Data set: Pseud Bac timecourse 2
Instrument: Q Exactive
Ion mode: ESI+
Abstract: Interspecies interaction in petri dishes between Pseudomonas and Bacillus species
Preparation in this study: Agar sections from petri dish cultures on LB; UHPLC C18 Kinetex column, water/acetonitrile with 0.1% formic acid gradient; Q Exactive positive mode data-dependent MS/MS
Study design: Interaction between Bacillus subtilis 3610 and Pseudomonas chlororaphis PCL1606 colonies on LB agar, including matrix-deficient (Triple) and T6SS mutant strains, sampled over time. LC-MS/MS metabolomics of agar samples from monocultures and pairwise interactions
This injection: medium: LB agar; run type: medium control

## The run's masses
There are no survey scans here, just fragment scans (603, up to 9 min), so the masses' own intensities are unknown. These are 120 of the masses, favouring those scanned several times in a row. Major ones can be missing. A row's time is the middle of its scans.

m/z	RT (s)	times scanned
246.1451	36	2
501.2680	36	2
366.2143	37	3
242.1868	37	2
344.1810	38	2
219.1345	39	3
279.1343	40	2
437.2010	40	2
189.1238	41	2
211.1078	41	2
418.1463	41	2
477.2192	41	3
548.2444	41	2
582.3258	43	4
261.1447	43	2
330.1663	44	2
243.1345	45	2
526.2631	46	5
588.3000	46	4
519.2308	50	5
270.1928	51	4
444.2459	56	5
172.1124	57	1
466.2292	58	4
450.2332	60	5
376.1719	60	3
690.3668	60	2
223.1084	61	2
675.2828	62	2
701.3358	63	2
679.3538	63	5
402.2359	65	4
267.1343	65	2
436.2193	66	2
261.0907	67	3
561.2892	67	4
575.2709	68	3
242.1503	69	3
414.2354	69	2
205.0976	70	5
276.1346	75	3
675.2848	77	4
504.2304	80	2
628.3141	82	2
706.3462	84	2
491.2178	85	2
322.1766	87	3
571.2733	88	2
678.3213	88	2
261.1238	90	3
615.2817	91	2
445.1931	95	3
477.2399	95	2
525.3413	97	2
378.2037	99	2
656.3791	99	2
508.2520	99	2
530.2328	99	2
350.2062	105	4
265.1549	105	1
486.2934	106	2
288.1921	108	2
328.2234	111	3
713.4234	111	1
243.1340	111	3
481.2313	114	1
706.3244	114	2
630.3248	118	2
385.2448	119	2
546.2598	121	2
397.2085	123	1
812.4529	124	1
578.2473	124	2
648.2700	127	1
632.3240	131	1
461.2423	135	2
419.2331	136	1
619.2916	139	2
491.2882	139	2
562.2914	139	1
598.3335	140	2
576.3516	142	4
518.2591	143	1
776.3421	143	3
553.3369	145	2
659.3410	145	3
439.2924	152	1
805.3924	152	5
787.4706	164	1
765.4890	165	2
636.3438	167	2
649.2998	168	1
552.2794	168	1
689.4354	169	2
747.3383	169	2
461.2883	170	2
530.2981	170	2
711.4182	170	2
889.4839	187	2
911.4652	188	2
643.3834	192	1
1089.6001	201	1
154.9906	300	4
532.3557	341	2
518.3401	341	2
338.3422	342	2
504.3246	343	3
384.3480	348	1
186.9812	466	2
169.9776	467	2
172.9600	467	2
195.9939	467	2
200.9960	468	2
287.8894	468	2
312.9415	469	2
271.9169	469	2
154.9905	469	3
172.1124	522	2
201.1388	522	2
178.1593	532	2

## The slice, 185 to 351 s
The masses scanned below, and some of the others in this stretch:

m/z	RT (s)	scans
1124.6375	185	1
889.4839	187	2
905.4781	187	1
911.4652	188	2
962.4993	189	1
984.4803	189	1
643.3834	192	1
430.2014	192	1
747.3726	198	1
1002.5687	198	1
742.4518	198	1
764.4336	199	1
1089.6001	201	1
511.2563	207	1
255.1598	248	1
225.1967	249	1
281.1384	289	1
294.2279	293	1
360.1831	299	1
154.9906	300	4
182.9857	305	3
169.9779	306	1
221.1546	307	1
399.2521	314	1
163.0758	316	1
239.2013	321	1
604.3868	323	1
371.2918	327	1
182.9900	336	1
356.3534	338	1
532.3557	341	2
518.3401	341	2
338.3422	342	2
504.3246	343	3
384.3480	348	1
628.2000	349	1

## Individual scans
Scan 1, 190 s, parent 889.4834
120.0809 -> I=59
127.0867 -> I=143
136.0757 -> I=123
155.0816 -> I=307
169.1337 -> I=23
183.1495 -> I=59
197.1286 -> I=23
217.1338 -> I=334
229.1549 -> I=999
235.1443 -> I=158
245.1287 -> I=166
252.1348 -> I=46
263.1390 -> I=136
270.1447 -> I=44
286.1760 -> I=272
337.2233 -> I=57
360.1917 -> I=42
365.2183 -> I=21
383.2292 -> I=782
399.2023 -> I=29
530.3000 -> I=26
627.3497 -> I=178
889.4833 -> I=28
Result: Tentatively CCC(C)C(NC(=O)C1CCCN1C(=O)CNC(=O)C1CCCN1C(=O)C(Cc1ccccc1)NC(=O)C1CCCN1C(=O)C(Cc1ccc(O)cc1)NC(=O)C(N)C(C)C)C(=O)O or a related isomer (C46H64N8O10, [M+H]+). Class: Carboxylic acids and derivatives.
Structure candidates for C46H64N8O10 [M+H]+, most likely first:
  CCC(C)C(NC(=O)C1CCCN1C(=O)CNC(=O)C1CCCN1C(=O)C(Cc1ccccc1)NC(=O)C1CCCN1C(=O)C(Cc1ccc(O)cc1)NC(=O)C(N)C(C)C)C(=O)O: 0.37
  CCC(C)C(NC(=O)C1CCCN1C(=O)CNC(=O)C1CCCN1C(=O)C(Cc1ccccc1)NC(=O)C1CCCN1C(=O)C(NC(=O)C(N)Cc1ccc(O)cc1)C(C)C)C(=O)O (in silico): 0.03
  other: 0.60
Peaks:
  889.4833: C46H65N8O10+ precursor
  286.1760: C13H24N3O4+
  270.1447: C12H20N3O4+
  263.1390: C14H19N2O3+
  252.1348: C12H18N3O3+
  245.1287: C14H17N2O2+
  235.1443: C13H19N2O2+
  229.1549: C11H21N2O3+
  217.1338: C13H17N2O+
  183.1495: C10H19N2O+
  155.0816: C7H11N2O2+
  136.0757: C8H10NO+
  127.0867: C6H11N2O+
  120.0809: C8H10N+

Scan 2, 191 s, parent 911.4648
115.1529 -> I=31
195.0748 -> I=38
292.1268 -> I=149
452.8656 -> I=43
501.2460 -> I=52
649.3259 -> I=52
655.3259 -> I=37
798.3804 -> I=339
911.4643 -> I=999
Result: Comes out with scan 1, and the two masses fit one molecule, C46H64N8O10, as [M+H]+ there and [M+Na]+ here. Tentatively CCC(C)C(NC(=O)C1CCCN1C(=O)CNC(=O)C1CCCN1C(=O)C(Cc1ccccc1)NC(=O)C1CCCN1C(=O)C(Cc1ccc(O)cc1)NC(=O)C(N)C(C)C)C(=O)O or a related isomer (C46H64N8O10, [M+Na]+). Class: Carboxylic acids and derivatives. A better scan would help confirm this.

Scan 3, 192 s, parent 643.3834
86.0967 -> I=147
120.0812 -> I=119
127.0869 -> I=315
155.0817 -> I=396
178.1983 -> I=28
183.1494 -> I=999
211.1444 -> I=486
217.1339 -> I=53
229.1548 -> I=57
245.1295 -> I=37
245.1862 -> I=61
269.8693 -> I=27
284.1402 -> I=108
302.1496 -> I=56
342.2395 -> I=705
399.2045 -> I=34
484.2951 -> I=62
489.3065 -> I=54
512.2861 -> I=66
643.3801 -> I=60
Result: C33H51N6O7+; most likely C33H50N6O7 as [M+H]+. No structure assigned. Class: Polypeptides.
Structure candidates for C33H50N6O7 [M+H]+, most likely first:
  CCC(C)C(NC(=O)C(NC(=O)C1CCCN1C(=O)C(Cc1ccccc1)NC(=O)C1CCCN1C(=O)CN)C(C)CC)C(=O)O: 0.20
  CCC(C)C(NC(=O)C1CCCN1C(=O)C(Cc1ccccc1)NC(=O)C1CCCN1C(=O)CN)C(=O)NC(CC(C)C)C(=O)O: 0.08
  other: 0.72
Peaks:
  643.3801: C33H51N6O7+ precursor
  512.2861: C27H38N5O5+
  342.2395: C17H32N3O4+
  302.1496: C16H20N3O3+
  284.1402: C16H18N3O2+
  245.1862: C12H25N2O3+
  229.1548: C11H21N2O3+
  217.1339: C13H17N2O+
  211.1444: C11H19N2O2+
  183.1494: C10H19N2O+
  155.0817: C7H11N2O2+
  127.0869: C6H11N2O+
  120.0812: C8H10N+
  86.0967: C5H12N+

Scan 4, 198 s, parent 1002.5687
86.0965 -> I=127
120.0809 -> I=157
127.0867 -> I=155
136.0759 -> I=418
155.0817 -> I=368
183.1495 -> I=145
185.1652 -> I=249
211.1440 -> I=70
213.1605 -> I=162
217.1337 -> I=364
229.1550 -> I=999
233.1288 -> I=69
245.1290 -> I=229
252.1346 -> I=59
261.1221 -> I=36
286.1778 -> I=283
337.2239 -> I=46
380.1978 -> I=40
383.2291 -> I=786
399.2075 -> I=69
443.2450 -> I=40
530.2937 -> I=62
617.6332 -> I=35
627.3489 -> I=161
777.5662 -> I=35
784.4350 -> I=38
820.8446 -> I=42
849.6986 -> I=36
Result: C52H76N9O11+; most likely C52H75N9O11 as [M+H]+. No structure assigned.
Peaks:
  380.1978: C22H26N3O3+
  252.1346: C12H18N3O3+
  245.1290: C14H17N2O2+
  233.1288: C13H17N2O2+
  229.1550: C11H21N2O3+
  217.1337: C13H17N2O+
  213.1605: C11H21N2O2+
  211.1440: C11H19N2O2+
  185.1652: C10H21N2O+
  183.1495: C10H19N2O+
  155.0817: C7H11N2O2+
  136.0759: C8H10NO+
  127.0867: C6H11N2O+
  120.0809: C8H10N+
  86.0965: C5H12N+

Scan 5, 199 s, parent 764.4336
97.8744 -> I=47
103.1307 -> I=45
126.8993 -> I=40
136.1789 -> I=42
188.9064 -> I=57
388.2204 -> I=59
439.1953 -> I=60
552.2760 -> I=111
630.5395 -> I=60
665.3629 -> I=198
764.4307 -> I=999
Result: Tentatively CCC(C)C(NC(=O)C(NC(=O)C1CCCN1C(=O)C(Cc1ccccc1)NC(=O)C1CCCN1C(=O)CN)C(C)CC)C(=O)NC(C(=O)O)C(C)C or a related isomer (C38H59N7O8, [M+Na]+). Class: Polypeptides. A better scan would help confirm this.
Structure candidates for C38H59N7O8 [M+Na]+, most likely first:
  CCC(C)C(NC(=O)C(NC(=O)C1CCCN1C(=O)C(Cc1ccccc1)NC(=O)C1CCCN1C(=O)CN)C(C)CC)C(=O)NC(C(=O)O)C(C)C: 0.27
  CCC(C)C(NC(=O)C1CCCN1C(=O)C(Cc1ccccc1)NC(=O)C1CCCN1C(=O)CN)C(=O)NC(CC(C)C)C(=O)NC(C(=O)O)C(C)C: 0.13
  other: 0.60

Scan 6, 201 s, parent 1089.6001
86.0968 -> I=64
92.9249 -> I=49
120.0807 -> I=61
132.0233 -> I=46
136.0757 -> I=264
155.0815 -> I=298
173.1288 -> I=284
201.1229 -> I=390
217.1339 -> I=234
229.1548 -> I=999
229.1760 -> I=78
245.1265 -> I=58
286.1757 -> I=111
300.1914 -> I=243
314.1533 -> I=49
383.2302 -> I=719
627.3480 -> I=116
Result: Tentatively CCC(C)C(NC(=O)C1CCCN1C(=O)CNC(=O)C1CCCN1C(=O)C(Cc1ccccc1)NC(=O)C1CCCN1C(=O)C(Cc1ccc(O)cc1)NC(=O)C(NC(=O)C(CC(C)C)NC(=O)C(N)CO)C(C)C)C(=O)O or a related isomer (C55H80N10O13, [M+H]+).
Peaks:
  300.1914: C14H26N3O4+
  286.1757: C13H24N3O4+
  245.1265: C10H13N8+
  229.1548: C11H21N2O3+
  217.1339: C13H17N2O+
  201.1229: C9H17N2O3+
  173.1288: C8H17N2O2+
  155.0815: C7H11N2O2+
  136.0757: C8H10NO+
  120.0807: C8H10N+
  86.0968: C5H12N+

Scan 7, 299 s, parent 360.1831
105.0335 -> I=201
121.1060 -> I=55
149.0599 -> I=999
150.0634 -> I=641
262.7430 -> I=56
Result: Ion formula probably C20H26NO5+.
Peaks:
  149.0599: C9H9O2+
  105.0335: C7H5O+

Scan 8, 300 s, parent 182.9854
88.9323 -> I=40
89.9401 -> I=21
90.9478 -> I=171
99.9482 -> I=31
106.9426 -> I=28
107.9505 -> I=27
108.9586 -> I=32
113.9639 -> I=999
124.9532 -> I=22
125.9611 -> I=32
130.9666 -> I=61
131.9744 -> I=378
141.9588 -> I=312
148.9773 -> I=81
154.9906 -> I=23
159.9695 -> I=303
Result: Likely inorganic or metal-containing ion.

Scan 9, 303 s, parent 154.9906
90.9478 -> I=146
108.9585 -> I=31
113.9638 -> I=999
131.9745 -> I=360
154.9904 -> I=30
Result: Likely inorganic or metal-containing ion.

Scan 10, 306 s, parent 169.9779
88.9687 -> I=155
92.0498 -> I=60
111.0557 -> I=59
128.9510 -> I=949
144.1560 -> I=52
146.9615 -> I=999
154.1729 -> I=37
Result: Likely inorganic or metal-containing ion.

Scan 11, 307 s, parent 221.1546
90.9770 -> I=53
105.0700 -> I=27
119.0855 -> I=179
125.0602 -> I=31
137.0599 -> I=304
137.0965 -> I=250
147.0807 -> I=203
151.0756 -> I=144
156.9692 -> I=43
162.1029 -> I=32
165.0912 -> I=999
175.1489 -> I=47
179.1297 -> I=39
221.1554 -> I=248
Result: Tentatively 2,6-Di-tert-butyl-1,4-benzoquinone, CC(C)(C)C1=CC(=O)C=C(C(C)(C)C)C1=O (C14H20O2, [M+H]+).
Structure candidates for C14H20O2 [M+H]+, most likely first:
  2,6-Di-tert-butyl-1,4-benzoquinone, CC(C)(C)C1=CC(=O)C=C(C(C)(C)C)C1=O: 0.64
  CC(C)(C)C1=CC(=O)C(C(C)(C)C)=CC1=O: 0.07
  2,2,5,7,8-Pentamethyl-6-chromanol, Cc1c(C)c2c(c(C)c1O)CCC(C)(C)O2: 0.06
  2,6-di(butan-2-yl)cyclohexa-2,5-diene-1,4-dione, CCC(C)C1=CC(=O)C=C(C(C)CC)C1=O: 0.04
  other: 0.19
Peaks:
  221.1554: C14H21O2+ precursor
  175.1489: C13H19+ (CH2O2 lost)
  165.0912: C10H13O2+ (C4H8 lost)
  151.0756: C9H11O2+ (C5H10 lost)
  147.0807: C10H11O+ (C4H10O lost)
  137.0965: C9H13O+ (C5H8O lost)
  137.0599: C8H9O2+ (C6H12 lost)
  119.0855: C9H11+

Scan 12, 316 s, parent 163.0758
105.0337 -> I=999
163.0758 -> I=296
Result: C10H11O2+; most likely C10H10O2 as [M+H]+. No structure assigned.
Peaks:
  163.0758: C10H11O2+ precursor
  105.0337: C7H5O+ (C3H6O lost)

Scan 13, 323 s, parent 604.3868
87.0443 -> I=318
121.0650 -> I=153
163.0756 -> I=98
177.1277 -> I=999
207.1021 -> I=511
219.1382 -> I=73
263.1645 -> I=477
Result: Likely Cc1cc(CCC(=O)OCCOCCOCCOC(=O)CCc2cc(C)c(O)c(C(C)(C)C)c2)cc(C(C)(C)C)c1O (C34H50O8, [M+NH4]+). Class: Benzene and substituted derivatives.
Structure candidates for C34H50O8 [M+NH4]+, most likely first:
  Cc1cc(CCC(=O)OCCOCCOCCOC(=O)CCc2cc(C)c(O)c(C(C)(C)C)c2)cc(C(C)(C)C)c1O: 0.85
  other: 0.15
Peaks:
  263.1645: C16H23O3+ (piece *CCOC(=O)CCc1cc(C)c(O)c(C(C)(C)C)c1)
  219.1382: C14H19O2+ (piece *C(=O)CCc1cc(C)c(O)c(C(C)(C)C)c1)
  207.1021: C12H15O3+
  177.1277: C12H17O+ (piece *Cc1cc(C)c(O)c(C(C)(C)C)c1)
  163.0756: C10H11O2+
  121.0650: C8H9O+
  87.0443: C4H7O2+

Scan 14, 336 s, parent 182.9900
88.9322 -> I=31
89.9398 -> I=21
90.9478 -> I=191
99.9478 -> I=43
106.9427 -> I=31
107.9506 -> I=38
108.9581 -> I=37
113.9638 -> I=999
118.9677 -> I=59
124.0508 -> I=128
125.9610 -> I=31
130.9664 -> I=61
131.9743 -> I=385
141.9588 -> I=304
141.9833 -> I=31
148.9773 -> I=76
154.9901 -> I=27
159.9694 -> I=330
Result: Likely inorganic or metal-containing ion.

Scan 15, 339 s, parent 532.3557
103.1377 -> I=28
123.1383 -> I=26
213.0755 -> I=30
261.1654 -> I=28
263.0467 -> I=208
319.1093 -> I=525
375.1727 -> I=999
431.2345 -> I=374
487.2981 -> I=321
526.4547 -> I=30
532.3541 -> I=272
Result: Losses from the precursor: C2H7N to 487.2981. Candidate ion formulas, none certain: C31H51NO4P+, score 0.85. Top candidate: [M+H]+ of C31H50NO4P. If C31H51NO4P+: assigned product ions: 487.2981 C29H44O4P+, 431.2345 C25H36O4P+, 375.1727 C21H28O4P+, 319.1093 C17H20O4P+, 263.0467 C13H12O4P+.

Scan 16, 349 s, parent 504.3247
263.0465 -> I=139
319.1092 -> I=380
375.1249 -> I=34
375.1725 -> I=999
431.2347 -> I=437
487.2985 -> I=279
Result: Tentatively CC(C)(C)c1cc2c(c(C(C)(C)C)c1)OP(=O)(O)Oc1c(cc(C(C)(C)C)cc1C(C)(C)C)C2 (C29H43O4P, [M+NH4]+).
Structure candidates for C29H43O4P [M+NH4]+, most likely first:
  CC(C)(C)c1cc2c(c(C(C)(C)C)c1)OP(=O)(O)Oc1c(cc(C(C)(C)C)cc1C(C)(C)C)C2: 0.63
  other: 0.37
Peaks:
  487.2985: C29H44O4P+ (NH3 lost)
  431.2347: C25H36O4P+ (C4H11N lost)
  375.1725: C21H28O4P+
  319.1092: C17H20O4P+
  263.0465: C13H12O4P+

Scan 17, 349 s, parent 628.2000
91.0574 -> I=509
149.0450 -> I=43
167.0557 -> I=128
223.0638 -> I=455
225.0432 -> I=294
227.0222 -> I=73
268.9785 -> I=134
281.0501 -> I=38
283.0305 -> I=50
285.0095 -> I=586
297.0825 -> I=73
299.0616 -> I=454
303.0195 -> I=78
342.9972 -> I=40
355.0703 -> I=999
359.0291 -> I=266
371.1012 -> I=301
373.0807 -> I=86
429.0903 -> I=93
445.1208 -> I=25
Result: Likely siloxane background ion.

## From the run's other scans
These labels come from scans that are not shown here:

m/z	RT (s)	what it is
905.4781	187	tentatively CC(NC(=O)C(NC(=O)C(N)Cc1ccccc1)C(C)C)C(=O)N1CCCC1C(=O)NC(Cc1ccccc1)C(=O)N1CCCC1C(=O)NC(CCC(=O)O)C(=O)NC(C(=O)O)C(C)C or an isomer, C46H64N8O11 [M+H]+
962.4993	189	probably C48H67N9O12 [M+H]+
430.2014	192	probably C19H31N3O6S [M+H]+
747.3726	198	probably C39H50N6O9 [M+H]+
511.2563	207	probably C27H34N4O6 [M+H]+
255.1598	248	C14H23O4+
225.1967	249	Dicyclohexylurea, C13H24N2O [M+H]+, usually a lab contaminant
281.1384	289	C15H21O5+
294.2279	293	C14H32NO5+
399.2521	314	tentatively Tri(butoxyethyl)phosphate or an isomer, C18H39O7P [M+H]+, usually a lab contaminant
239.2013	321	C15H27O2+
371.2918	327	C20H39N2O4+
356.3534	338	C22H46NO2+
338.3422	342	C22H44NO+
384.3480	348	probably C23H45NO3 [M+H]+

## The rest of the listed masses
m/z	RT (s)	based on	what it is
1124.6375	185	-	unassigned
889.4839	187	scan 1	tentatively CCC(C)C(NC(=O)C1CCCN1C(=O)CNC(=O)C1CCCN1C(=O)C(Cc1ccccc1)NC(=O)C1CCCN1C(=O)C(Cc1ccc(O)cc1)NC(=O)C(N)C(C)C)C(=O)O or an isomer, C46H64N8O10 [M+H]+
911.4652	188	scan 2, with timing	probably [M+Na]+ of the molecule that gives 889.4839 (C46H64N8O10)
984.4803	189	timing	probably [M+Na]+ of the molecule that gives 962.4993 (C48H67N9O12)
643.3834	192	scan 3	probably C33H50N6O7 [M+H]+
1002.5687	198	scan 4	probably C52H75N9O11 [M+H]+
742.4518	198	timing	probably [M+H]+ of the molecule that gives 764.4336 (C38H59N7O8)
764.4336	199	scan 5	tentatively CCC(C)C(NC(=O)C(NC(=O)C1CCCN1C(=O)C(Cc1ccccc1)NC(=O)C1CCCN1C(=O)CN)C(C)CC)C(=O)NC(C(=O)O)C(C)C or an isomer, C38H59N7O8 [M+Na]+
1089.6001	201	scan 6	tentatively CCC(C)C(NC(=O)C1CCCN1C(=O)CNC(=O)C1CCCN1C(=O)C(Cc1ccccc1)NC(=O)C1CCCN1C(=O)C(Cc1ccc(O)cc1)NC(=O)C(NC(=O)C(CC(C)C)NC(=O)C(N)CO)C(C)C)C(=O)O or an isomer, C55H80N10O13 [M+H]+
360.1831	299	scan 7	tentatively C20H26NO5+
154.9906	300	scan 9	probably an inorganic or metal-containing ion
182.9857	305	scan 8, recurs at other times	probably an inorganic or metal-containing ion (perhaps background, or a peak's tail)
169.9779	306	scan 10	probably an inorganic or metal-containing ion
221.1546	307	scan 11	tentatively 2,6-Di-tert-butyl-1,4-benzoquinone, C14H20O2 [M+H]+, usually a lab contaminant
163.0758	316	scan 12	probably C10H10O2 [M+H]+
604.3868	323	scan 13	likely Cc1cc(CCC(=O)OCCOCCOCCOC(=O)CCc2cc(C)c(O)c(C(C)(C)C)c2)cc(C(C)(C)C)c1O, C34H50O8 [M+NH4]+, usually a lab contaminant
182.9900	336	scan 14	probably an inorganic or metal-containing ion
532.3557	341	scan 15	unassigned
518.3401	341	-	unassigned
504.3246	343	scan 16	tentatively CC(C)(C)c1cc2c(c(C(C)(C)C)c1)OP(=O)(O)Oc1c(cc(C(C)(C)C)cc1C(C)(C)C)C2, C29H43O4P [M+NH4]+, usually a lab contaminant
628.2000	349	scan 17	probably a siloxane background ion

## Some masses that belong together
- At 187 s, 2 masses probably come from one molecule, tentatively CCC(C)C(NC(=O)C1CCCN1C(=O)CNC(=O)C1CCCN1C(=O)C(Cc1ccccc1)NC(=O)C1CCCN1C(=O)C(Cc1ccc(O)cc1)NC(=O)C(N)C(C)C)C(=O)O or an isomer (C46H64N8O10): 889.4839 [M+H]+ and 911.4652 [M+Na]+.
- At 189 s, 2 masses probably come from one molecule, C48H67N9O12: 962.4993 [M+H]+ and 984.4803 [M+Na]+.
- At 199 s, 2 masses probably come from one molecule, tentatively CCC(C)C(NC(=O)C(NC(=O)C1CCCN1C(=O)C(Cc1ccccc1)NC(=O)C1CCCN1C(=O)CN)C(C)CC)C(=O)NC(C(=O)O)C(C)C or an isomer (C38H59N7O8): 764.4336 [M+Na]+ and 742.4518 [M+H]+.